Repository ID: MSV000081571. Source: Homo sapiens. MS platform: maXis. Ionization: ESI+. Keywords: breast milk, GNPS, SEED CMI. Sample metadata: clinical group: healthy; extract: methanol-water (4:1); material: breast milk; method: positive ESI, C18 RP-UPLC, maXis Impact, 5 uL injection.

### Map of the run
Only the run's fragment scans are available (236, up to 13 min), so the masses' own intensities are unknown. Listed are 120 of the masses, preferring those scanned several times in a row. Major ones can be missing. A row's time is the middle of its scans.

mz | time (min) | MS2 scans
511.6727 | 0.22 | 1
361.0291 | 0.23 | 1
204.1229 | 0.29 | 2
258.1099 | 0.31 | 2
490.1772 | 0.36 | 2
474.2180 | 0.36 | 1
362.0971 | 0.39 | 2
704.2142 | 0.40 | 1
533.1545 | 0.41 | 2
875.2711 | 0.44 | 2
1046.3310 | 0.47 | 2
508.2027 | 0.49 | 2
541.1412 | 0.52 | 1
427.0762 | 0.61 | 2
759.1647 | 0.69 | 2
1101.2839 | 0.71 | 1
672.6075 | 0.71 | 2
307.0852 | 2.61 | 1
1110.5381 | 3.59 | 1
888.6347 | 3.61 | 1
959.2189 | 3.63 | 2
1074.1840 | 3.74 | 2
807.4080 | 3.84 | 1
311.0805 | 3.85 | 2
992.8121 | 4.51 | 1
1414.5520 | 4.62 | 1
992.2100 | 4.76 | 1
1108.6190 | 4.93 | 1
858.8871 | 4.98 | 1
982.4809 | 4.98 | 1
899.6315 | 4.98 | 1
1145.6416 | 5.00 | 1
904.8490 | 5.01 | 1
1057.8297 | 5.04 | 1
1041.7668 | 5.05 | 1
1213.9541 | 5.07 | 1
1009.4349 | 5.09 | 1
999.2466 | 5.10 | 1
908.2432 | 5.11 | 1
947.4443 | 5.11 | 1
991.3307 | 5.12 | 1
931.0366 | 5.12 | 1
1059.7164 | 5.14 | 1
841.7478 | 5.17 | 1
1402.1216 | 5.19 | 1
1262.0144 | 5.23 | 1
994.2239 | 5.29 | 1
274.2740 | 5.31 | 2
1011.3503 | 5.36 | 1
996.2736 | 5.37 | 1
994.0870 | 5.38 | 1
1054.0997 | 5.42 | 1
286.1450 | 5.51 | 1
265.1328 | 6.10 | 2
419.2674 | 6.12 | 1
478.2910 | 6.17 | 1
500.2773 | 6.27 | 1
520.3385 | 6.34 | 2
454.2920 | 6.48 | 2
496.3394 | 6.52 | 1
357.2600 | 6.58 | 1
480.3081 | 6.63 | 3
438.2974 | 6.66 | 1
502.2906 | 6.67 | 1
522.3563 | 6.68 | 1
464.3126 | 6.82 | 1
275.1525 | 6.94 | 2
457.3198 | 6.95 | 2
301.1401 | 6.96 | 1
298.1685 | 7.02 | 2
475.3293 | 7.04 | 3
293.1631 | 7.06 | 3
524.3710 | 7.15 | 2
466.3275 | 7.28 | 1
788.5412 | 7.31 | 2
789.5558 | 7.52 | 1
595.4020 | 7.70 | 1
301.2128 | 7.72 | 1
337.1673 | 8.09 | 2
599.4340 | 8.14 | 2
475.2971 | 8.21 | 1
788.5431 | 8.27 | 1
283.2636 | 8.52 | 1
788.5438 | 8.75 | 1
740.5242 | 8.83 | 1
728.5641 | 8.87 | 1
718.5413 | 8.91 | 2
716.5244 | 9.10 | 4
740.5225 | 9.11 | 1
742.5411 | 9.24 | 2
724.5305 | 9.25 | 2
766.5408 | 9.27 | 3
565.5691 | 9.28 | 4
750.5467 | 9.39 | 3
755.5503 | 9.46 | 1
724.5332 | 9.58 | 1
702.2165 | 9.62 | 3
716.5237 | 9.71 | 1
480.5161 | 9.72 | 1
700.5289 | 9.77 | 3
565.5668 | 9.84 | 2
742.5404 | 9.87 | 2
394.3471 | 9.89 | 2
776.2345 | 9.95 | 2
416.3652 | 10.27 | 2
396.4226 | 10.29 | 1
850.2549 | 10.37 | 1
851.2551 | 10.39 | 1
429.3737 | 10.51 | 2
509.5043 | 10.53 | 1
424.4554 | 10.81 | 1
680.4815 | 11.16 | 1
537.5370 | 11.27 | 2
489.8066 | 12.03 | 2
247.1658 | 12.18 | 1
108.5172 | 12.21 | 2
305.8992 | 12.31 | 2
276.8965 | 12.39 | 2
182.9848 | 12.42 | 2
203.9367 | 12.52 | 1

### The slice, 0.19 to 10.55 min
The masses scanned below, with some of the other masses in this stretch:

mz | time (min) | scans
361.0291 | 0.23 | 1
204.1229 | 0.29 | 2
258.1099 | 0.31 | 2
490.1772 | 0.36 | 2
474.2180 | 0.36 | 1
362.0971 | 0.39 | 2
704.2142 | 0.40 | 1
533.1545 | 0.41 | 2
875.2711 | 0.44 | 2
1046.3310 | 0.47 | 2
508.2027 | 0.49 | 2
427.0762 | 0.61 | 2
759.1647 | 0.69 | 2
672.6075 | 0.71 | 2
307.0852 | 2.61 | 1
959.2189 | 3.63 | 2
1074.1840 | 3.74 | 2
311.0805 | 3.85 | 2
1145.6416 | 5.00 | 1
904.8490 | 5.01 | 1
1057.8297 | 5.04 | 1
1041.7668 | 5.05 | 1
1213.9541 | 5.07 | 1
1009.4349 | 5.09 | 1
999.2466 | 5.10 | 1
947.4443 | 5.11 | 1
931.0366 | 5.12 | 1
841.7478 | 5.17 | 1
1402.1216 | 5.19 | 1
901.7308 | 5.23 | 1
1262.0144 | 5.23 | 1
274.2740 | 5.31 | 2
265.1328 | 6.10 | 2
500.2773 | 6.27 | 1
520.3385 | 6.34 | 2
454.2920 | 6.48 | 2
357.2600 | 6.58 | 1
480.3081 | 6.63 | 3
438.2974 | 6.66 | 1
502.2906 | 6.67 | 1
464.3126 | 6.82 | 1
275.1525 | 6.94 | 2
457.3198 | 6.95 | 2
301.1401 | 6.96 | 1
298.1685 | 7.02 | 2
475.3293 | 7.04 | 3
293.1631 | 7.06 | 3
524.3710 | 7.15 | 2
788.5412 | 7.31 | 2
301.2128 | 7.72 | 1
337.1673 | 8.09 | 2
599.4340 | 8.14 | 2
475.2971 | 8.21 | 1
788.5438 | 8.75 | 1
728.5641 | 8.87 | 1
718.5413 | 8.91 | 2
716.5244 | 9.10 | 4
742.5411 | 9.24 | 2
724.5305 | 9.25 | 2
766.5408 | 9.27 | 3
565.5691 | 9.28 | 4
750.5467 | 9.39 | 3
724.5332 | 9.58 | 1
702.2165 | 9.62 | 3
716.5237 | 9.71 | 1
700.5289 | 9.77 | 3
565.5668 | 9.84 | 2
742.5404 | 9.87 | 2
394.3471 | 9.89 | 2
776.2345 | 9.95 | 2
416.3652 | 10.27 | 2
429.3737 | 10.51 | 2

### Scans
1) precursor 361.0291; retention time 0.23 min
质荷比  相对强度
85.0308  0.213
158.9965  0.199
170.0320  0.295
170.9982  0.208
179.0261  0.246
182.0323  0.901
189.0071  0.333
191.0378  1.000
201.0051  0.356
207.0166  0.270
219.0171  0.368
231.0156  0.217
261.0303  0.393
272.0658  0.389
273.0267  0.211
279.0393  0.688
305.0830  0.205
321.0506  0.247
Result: Likely calcium adduct ion: CaC15H14N2O4Cl+.

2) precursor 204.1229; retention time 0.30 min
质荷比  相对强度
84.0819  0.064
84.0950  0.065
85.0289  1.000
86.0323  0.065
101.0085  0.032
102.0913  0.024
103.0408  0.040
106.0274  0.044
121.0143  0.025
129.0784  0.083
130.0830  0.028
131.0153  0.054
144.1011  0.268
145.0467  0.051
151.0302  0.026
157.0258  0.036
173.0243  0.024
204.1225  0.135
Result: Tentatively Acetylcarnitine, CC(=O)OC(CC(=O)O)C[N+](C)(C)C (C9H18NO4, [M]+). A better scan would help confirm this.
Annotated peaks: m/z 204.1225 precursor; m/z 144.1011 C7H14NO2+ loss of C2H4O2; m/z 85.0289 C4H5O2+
Structure candidates for C9H18NO4 [M]+, most likely first: 0.54 Acetylcarnitine, CC(=O)OC(CC(=O)O)C[N+](C)(C)C; 0.46 other

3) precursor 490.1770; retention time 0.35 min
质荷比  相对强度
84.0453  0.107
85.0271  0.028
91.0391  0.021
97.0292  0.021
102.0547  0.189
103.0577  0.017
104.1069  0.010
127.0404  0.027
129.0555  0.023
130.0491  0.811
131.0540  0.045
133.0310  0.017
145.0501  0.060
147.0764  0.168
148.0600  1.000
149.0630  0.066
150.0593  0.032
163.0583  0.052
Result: Likely magnesium adduct ion: MgC17H30N4O11+.

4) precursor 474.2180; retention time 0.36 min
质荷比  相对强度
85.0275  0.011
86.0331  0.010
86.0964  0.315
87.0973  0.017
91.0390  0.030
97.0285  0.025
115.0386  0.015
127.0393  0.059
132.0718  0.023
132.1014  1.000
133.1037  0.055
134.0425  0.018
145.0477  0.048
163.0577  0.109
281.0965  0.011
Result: Tentative composition C18H36NO13+. This ion alone may not settle the call.
Annotated peaks: m/z 132.1014 C6H14NO2+; m/z 127.0393 C6H7O3+; m/z 86.0964 C5H12N+

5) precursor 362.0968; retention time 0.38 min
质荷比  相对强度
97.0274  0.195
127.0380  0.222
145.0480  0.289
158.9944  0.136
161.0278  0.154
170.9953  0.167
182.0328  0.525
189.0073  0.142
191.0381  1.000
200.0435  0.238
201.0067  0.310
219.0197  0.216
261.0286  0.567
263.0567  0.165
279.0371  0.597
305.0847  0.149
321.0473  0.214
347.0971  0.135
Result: Losses from the precursor: C6H10O5 to 200.0435, C6H12O6 to 182.0328. No confident formula. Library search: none.

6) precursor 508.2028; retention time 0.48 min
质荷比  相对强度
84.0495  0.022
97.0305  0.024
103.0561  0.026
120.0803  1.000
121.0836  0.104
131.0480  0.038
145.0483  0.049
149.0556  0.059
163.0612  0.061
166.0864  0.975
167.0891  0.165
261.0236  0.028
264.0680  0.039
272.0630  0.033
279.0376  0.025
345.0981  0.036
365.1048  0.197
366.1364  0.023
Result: Fragments with one fitting formula: 166.0864 C9H12NO2+, 120.0803 C8H10N+. No confident formula. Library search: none.

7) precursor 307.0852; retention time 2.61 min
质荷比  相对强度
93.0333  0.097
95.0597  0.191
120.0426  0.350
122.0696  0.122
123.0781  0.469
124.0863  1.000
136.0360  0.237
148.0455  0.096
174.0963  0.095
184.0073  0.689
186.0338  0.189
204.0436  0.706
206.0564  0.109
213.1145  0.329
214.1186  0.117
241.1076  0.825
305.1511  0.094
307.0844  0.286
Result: [M+H]+ of C13H14N4O3S, probably Cc1cc(C)nc(NS(=O)(=O)c2ccc(NC=O)cc2)n1. Likely class: Benzene and substituted derivatives.
Annotated peaks: m/z 307.0844 precursor; m/z 241.1076 C13H13N4O+ loss of H2O2S; m/z 206.0564 C9H8N3O3+; m/z 204.0436 C6H10N3O3S+; m/z 186.0338 C8H10O3S+•; m/z 124.0863 C6H10N3+ from *Nc1nc(C)cc(C)n1; m/z 123.0781 C6H9N3+•; m/z 120.0426 C5H4N4+•; m/z 95.0597 C5H7N2+; m/z 93.0333 C6H5O+
Structure candidates for C13H14N4O3S [M+H]+, most likely first: 0.71 Cc1cc(C)nc(NS(=O)(=O)c2ccc(NC=O)cc2)n1; 0.29 other

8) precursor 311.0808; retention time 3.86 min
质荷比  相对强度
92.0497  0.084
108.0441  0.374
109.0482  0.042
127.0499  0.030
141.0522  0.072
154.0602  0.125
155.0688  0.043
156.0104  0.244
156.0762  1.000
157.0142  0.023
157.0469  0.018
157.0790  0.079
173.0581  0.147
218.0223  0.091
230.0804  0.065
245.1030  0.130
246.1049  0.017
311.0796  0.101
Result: [M+H]+ of C12H14N4O4S, probably Sulfadimethoxine, COc1cc(NS(=O)(=O)c2ccc(N)cc2)nc(OC)n1.
Annotated peaks: m/z 311.0796 precursor; m/z 245.1030 C12H13N4O2+ loss of H2O2S; m/z 218.0223 C6H8N3O4S+ from *S(=O)(=O)Nc1cc(OC)nc(OC)n1; m/z 173.0581 C9H7N3O+•; m/z 156.0762 C6H10N3O2+ from *Nc1cc(OC)nc(OC)n1; m/z 156.0104 C6H6NO2S+ from *S(=O)(=O)c1ccc(N)cc1; m/z 154.0602 C6H8N3O2+ from *Nc1cc(OC)nc(OC)n1; m/z 108.0441 C6H6NO+; m/z 92.0497 C6H6N+ from *c1ccc(N)cc1
Structure candidates for C12H14N4O4S [M+H]+, most likely first: 0.79 Sulfadimethoxine, COc1cc(NS(=O)(=O)c2ccc(N)cc2)nc(OC)n1; 0.09 sulphamoprine, COc1cc(OC)nc(NS(=O)(=O)c2ccc(N)cc2)n1; 0.05 Sulfadoxine, COc1ncnc(NS(=O)(=O)c2ccc(N)cc2)c1OC; 0.07 other

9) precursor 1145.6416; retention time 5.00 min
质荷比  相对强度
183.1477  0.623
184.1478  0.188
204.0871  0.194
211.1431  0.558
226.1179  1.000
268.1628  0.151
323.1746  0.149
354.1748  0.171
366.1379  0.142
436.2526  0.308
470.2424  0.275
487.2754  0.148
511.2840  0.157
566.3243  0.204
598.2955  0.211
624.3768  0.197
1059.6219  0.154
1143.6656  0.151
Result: No confident formula. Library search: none.

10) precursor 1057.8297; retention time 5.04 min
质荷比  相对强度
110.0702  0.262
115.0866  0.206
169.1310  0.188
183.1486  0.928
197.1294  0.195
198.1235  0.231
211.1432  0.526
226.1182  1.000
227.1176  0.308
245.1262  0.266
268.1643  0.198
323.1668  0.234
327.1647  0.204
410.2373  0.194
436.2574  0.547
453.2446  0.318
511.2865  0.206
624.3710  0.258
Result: Fragments with one fitting formula: 115.0866 C5H11N2O+. No confident formula. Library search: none.

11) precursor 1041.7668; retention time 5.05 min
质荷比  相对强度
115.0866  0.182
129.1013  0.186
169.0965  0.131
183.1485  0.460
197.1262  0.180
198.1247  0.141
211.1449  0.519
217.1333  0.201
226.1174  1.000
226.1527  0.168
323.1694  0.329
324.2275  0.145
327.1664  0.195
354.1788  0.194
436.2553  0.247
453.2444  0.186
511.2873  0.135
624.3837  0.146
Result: Fragments with one fitting formula: 169.0965 C8H13N2O2+, 115.0866 C5H11N2O+. No confident formula. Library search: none.

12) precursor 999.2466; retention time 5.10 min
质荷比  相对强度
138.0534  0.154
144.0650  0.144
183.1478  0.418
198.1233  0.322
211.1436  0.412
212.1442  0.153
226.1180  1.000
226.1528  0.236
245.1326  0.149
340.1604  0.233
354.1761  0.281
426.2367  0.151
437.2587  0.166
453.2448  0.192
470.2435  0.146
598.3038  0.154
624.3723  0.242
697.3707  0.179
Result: Fragments with one fitting formula: 144.0650 C6H10NO3+. No confident formula. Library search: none.

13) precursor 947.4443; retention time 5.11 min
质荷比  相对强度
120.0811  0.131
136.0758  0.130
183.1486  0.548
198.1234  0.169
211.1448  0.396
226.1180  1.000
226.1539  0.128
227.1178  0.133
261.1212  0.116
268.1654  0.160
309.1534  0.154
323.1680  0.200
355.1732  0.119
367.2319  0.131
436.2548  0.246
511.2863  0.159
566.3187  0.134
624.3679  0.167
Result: Fragments with one fitting formula: 136.0758 C8H10NO+. No confident formula. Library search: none.

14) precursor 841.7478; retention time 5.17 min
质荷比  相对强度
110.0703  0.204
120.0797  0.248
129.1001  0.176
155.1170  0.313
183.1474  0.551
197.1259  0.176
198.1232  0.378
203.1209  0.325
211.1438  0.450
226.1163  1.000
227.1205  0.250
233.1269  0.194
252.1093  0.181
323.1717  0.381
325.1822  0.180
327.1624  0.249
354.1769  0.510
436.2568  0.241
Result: No confident formula. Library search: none.

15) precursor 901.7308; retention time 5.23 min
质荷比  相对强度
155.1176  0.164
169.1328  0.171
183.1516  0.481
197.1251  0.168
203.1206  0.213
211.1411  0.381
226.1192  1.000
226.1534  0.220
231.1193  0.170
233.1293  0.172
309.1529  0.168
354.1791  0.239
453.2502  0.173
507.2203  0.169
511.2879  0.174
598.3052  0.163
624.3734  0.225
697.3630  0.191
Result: Fragments with one fitting formula: 169.1328 C9H17N2O+, 155.1176 C8H15N2O+. No confident formula. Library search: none.

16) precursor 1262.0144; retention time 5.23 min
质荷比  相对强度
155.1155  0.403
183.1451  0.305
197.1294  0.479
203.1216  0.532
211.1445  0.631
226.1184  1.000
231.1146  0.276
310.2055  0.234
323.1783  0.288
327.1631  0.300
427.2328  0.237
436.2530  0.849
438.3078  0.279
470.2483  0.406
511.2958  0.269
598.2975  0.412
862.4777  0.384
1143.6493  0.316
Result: No confident formula. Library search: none.

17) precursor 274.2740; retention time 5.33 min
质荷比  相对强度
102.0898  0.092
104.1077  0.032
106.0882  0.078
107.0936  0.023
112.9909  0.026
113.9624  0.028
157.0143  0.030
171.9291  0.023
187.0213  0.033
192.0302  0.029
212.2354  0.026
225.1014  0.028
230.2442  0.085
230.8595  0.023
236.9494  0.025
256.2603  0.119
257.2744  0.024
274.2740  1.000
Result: C16H36NO2+; most likely C16H35NO2 as [M+H]+. No structure assigned.

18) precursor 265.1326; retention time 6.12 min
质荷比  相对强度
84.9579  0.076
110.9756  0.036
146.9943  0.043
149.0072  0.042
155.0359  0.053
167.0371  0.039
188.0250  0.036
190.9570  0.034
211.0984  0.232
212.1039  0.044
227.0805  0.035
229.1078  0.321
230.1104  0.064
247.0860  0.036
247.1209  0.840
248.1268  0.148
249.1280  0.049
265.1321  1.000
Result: Tentative composition C17H17N2O+. A better scan would help confirm this.

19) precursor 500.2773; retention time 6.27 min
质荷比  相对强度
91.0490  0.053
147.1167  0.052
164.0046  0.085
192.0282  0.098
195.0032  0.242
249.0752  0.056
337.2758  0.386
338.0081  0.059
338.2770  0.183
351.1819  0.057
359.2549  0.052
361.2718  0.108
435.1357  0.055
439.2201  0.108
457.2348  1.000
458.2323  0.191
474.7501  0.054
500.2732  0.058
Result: A weak lead: LPE 20:5, C25H42NO7P, [M+H]+.
Annotated peaks: m/z 500.2732 precursor; m/z 457.2348 C23H38O7P+ loss of C2H5N; m/z 361.2718 C23H37O3+; m/z 337.2758 C24H35N+•; m/z 192.0282 C9H6NO4+; m/z 147.1167 C11H15+

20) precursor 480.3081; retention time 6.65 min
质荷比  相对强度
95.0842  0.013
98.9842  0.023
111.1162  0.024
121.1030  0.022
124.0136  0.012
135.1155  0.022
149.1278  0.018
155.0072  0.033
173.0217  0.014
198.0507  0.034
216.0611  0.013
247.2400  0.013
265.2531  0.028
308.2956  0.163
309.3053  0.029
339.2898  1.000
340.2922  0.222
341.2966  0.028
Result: Lipid: LPE 18:1 (C23H46NO7P, [M+H]+).
Annotated peaks: m/z 339.2898 C21H39O3+

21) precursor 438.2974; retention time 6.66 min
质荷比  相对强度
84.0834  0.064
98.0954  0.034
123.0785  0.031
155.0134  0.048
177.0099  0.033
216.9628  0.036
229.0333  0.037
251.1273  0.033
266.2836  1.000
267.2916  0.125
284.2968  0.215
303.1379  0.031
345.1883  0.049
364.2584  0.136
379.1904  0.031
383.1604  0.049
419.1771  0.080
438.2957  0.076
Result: Probably LPE O-16:1, C21H44NO6P, as [M+H]+. A better scan would help confirm this.
Annotated peaks: m/z 438.2957 precursor; m/z 266.2836 C18H36N+

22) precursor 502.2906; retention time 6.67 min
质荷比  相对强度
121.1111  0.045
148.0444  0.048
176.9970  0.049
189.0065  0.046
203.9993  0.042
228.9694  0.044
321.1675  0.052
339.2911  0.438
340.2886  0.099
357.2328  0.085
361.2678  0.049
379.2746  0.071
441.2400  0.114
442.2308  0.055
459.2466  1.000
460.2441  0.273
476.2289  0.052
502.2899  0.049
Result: Appears at about the same time as scan 20, and together they fit one molecule, C23H46NO7P, as [M+H]+ there and [M+Na]+ here. The ion is then C23H46NNaO7P+.
Annotated peaks: m/z 502.2899 precursor; m/z 459.2466 C21H41NaO7P+ loss of C2H5N; m/z 442.2308 C20H38NNaO6P+ loss of C3H8O

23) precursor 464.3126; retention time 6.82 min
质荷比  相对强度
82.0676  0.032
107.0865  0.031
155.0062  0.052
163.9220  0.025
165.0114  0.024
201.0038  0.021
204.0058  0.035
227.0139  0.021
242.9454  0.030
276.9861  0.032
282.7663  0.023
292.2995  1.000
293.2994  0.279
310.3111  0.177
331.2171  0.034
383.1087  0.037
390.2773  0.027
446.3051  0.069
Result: A weak lead: LPE O-18:2, C23H46NO6P, [M+H]+. A better scan would help confirm this.
Annotated peaks: m/z 292.2995 C20H38N+

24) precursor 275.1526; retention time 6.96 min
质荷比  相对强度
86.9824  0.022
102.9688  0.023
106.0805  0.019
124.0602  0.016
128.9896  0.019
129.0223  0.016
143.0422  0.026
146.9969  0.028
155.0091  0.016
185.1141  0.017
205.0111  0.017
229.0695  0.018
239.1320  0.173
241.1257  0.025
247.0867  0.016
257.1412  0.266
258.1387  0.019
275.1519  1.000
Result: Losses from the precursor: H2O to 257.1412, 2 H2O to 239.1320. No confident formula. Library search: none.

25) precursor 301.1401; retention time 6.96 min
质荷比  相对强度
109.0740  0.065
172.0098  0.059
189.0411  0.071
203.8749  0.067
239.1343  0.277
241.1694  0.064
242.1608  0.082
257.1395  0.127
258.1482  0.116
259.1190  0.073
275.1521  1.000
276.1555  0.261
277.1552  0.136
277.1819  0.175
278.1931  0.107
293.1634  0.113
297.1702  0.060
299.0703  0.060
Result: Tentative composition C16H22NaO4+. This ion alone may not settle the call. Much of the strong signal is not assigned to this ion.

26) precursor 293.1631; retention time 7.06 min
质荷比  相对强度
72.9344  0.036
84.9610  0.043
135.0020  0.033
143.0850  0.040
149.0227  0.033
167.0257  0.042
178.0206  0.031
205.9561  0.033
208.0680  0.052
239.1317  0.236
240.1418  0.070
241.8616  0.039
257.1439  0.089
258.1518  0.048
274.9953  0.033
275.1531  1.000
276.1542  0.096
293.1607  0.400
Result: Losses from the precursor: H2O to 275.1531, 3 H2O to 239.1317. No confident formula. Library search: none.

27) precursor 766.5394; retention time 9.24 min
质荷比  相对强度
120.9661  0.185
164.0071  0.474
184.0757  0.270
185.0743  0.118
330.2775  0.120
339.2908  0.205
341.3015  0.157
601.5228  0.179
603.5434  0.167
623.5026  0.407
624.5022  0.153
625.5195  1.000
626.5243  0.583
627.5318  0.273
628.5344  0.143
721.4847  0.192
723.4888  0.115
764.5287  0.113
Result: Ion formula C43H77NO8P+; adduct and structure open. Likely class: Glycerophospholipids.
Annotated peaks: m/z 627.5318 C41H71O4+; m/z 626.5243 C37H73NO4P+; m/z 625.5195 C41H69O4+; m/z 623.5026 C41H67O4+; m/z 339.2908 C24H37N+•; m/z 330.2775 C22H36NO+; m/z 184.0757 C12H10NO+

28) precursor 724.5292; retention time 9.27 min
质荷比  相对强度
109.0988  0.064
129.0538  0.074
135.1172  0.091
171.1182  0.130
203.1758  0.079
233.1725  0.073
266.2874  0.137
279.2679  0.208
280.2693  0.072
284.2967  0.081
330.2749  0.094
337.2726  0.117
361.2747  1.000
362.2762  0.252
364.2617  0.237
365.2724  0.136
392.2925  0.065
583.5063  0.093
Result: Ion formula C41H75NO7P+; adduct and structure open. Likely class: Glycerophospholipids.
Annotated peaks: m/z 583.5063 C39H67O3+; m/z 392.2925 C20H43NO4P+; m/z 364.2617 C25H34NO+; m/z 361.2747 C26H35N+•; m/z 337.2726 C21H37O3+; m/z 279.2679 C19H35O+; m/z 135.1172 C10H15+; m/z 129.0538 C6H9O3+

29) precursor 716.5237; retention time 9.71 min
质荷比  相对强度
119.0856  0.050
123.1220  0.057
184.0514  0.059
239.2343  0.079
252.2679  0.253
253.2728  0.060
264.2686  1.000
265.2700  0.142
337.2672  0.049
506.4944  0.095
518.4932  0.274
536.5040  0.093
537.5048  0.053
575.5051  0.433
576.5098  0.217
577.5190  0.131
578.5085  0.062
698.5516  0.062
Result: Lipid: PE 34:2 (C39H74NO8P, [M+H]+).
Annotated peaks: m/z 577.5190 C37H69O4+; m/z 576.5098 C33H71NO4P+; m/z 536.5040 C34H66NO3+; m/z 518.4932 C34H64NO2+; m/z 264.2686 C18H34N+; m/z 252.2679 C17H34N+; m/z 119.0856 C9H11+

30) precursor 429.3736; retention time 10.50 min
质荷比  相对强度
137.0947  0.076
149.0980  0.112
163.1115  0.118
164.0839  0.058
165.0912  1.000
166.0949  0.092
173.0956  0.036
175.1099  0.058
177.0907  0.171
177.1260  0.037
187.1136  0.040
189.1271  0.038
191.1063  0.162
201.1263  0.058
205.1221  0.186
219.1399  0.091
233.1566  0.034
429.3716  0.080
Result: Ion formula C29H49O2+; adduct and structure open. Likely class: Prenol lipids.
Annotated peaks: m/z 429.3716 precursor; m/z 205.1221 C13H17O2+; m/z 201.1263 C14H17O+; m/z 191.1063 C12H15O2+; m/z 177.0907 C11H13O2+; m/z 165.0912 C10H13O2+; m/z 163.1115 C11H15O+
Structure candidates, most likely first: 0.12 Cc1c(C)c2c(c(C)c1O)C=CC(C)(CCCC(C)CCCC(C)CCCC(C)C)O2 as [M+H]+; 0.09 Tocopherylquinone, CC1=C(C)C(=O)C(CCC(C)(O)CCCC(C)CCCC(C)CCCC(C)C)=C(C)C1=O as [M+H-H2O]+; 0.04 Cc1c(C)c2c(c(C)c1O)CCC(C)(CCCC(C)CCCC(C)CCCC(C)(C)O)O2 as [M+H-H2O]+; 0.03 13-hydroxy-alpha-tocopherol, Cc1c(C)c2c(c(C)c1O)CCC(C)(CCCC(C)CCCC(C)CCCC(C)CO)O2 as [M+H-H2O]+; 0.72 other

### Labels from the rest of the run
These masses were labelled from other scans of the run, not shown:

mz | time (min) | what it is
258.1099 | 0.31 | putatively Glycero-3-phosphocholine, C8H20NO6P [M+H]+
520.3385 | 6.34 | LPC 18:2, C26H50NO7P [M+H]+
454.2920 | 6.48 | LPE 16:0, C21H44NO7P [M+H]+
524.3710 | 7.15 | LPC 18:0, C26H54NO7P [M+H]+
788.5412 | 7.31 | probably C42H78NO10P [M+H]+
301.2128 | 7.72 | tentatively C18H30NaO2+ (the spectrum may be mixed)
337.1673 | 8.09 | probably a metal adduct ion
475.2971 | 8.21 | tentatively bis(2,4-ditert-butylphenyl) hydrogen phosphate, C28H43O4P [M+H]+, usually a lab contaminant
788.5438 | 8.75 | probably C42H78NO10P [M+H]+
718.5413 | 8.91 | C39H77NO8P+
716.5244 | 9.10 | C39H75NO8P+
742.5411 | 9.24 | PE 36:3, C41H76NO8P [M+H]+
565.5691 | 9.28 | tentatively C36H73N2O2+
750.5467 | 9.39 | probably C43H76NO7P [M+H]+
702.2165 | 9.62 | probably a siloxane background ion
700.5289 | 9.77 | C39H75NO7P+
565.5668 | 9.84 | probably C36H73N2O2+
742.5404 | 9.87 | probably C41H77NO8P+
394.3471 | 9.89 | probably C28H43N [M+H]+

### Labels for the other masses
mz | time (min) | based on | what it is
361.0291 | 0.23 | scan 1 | probably a calcium adduct ion
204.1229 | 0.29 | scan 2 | tentatively Acetylcarnitine, C9H18NO4 [M]+
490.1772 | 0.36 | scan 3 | probably a magnesium adduct ion
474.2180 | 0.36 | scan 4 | tentatively C18H36NO13+
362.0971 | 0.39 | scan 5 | unknown
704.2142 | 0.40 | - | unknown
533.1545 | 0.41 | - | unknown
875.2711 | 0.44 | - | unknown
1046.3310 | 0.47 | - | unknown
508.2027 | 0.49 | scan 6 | unknown
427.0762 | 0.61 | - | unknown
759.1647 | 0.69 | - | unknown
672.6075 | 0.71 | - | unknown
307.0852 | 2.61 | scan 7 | likely Cc1cc(C)nc(NS(=O)(=O)c2ccc(NC=O)cc2)n1, C13H14N4O3S [M+H]+
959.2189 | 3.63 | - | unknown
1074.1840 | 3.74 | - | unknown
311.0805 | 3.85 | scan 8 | likely Sulfadimethoxine, C12H14N4O4S [M+H]+, often an added standard
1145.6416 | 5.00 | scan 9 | unknown
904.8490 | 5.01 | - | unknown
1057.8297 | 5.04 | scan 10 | unknown
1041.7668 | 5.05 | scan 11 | unknown
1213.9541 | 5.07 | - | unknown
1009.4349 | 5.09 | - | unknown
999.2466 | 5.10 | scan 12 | unknown
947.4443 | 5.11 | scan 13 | unknown
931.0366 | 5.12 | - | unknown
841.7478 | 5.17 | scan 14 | unknown
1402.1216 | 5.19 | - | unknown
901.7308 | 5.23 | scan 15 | unknown
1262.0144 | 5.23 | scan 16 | unknown
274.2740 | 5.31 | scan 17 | probably C16H35NO2 [M+H]+
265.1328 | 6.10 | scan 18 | tentatively C17H17N2O+
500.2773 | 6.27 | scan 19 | tentatively LPE 20:5, C25H42NO7P [M+H]+
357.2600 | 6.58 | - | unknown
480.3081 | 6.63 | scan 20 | LPE 18:1, C23H46NO7P [M+H]+
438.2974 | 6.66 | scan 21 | likely LPE O-16:1, C21H44NO6P [M+H]+
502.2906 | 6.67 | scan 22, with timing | probably [M+Na]+ of the molecule that gives 480.3081 (LPE 18:1)
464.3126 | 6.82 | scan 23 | tentatively LPE O-18:2, C23H46NO6P [M+H]+
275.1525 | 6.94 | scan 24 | unknown
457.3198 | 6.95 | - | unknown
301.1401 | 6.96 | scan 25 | tentatively C16H22NaO4+ (the spectrum may be mixed)
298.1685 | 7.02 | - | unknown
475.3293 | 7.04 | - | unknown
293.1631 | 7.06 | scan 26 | unknown
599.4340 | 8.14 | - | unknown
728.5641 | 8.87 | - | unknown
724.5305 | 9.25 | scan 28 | C41H75NO7P+
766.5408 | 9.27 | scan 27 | C43H77NO8P+
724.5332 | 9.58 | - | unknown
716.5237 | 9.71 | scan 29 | PE 34:2, C39H74NO8P [M+H]+
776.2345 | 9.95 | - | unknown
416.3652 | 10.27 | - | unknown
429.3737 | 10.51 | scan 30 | C29H49O2+

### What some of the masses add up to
- At 6.63 min, 2 masses probably come from one molecule, LPE 18:1 (C23H46NO7P): 480.3081 [M+H]+ and 502.2906 [M+Na]+.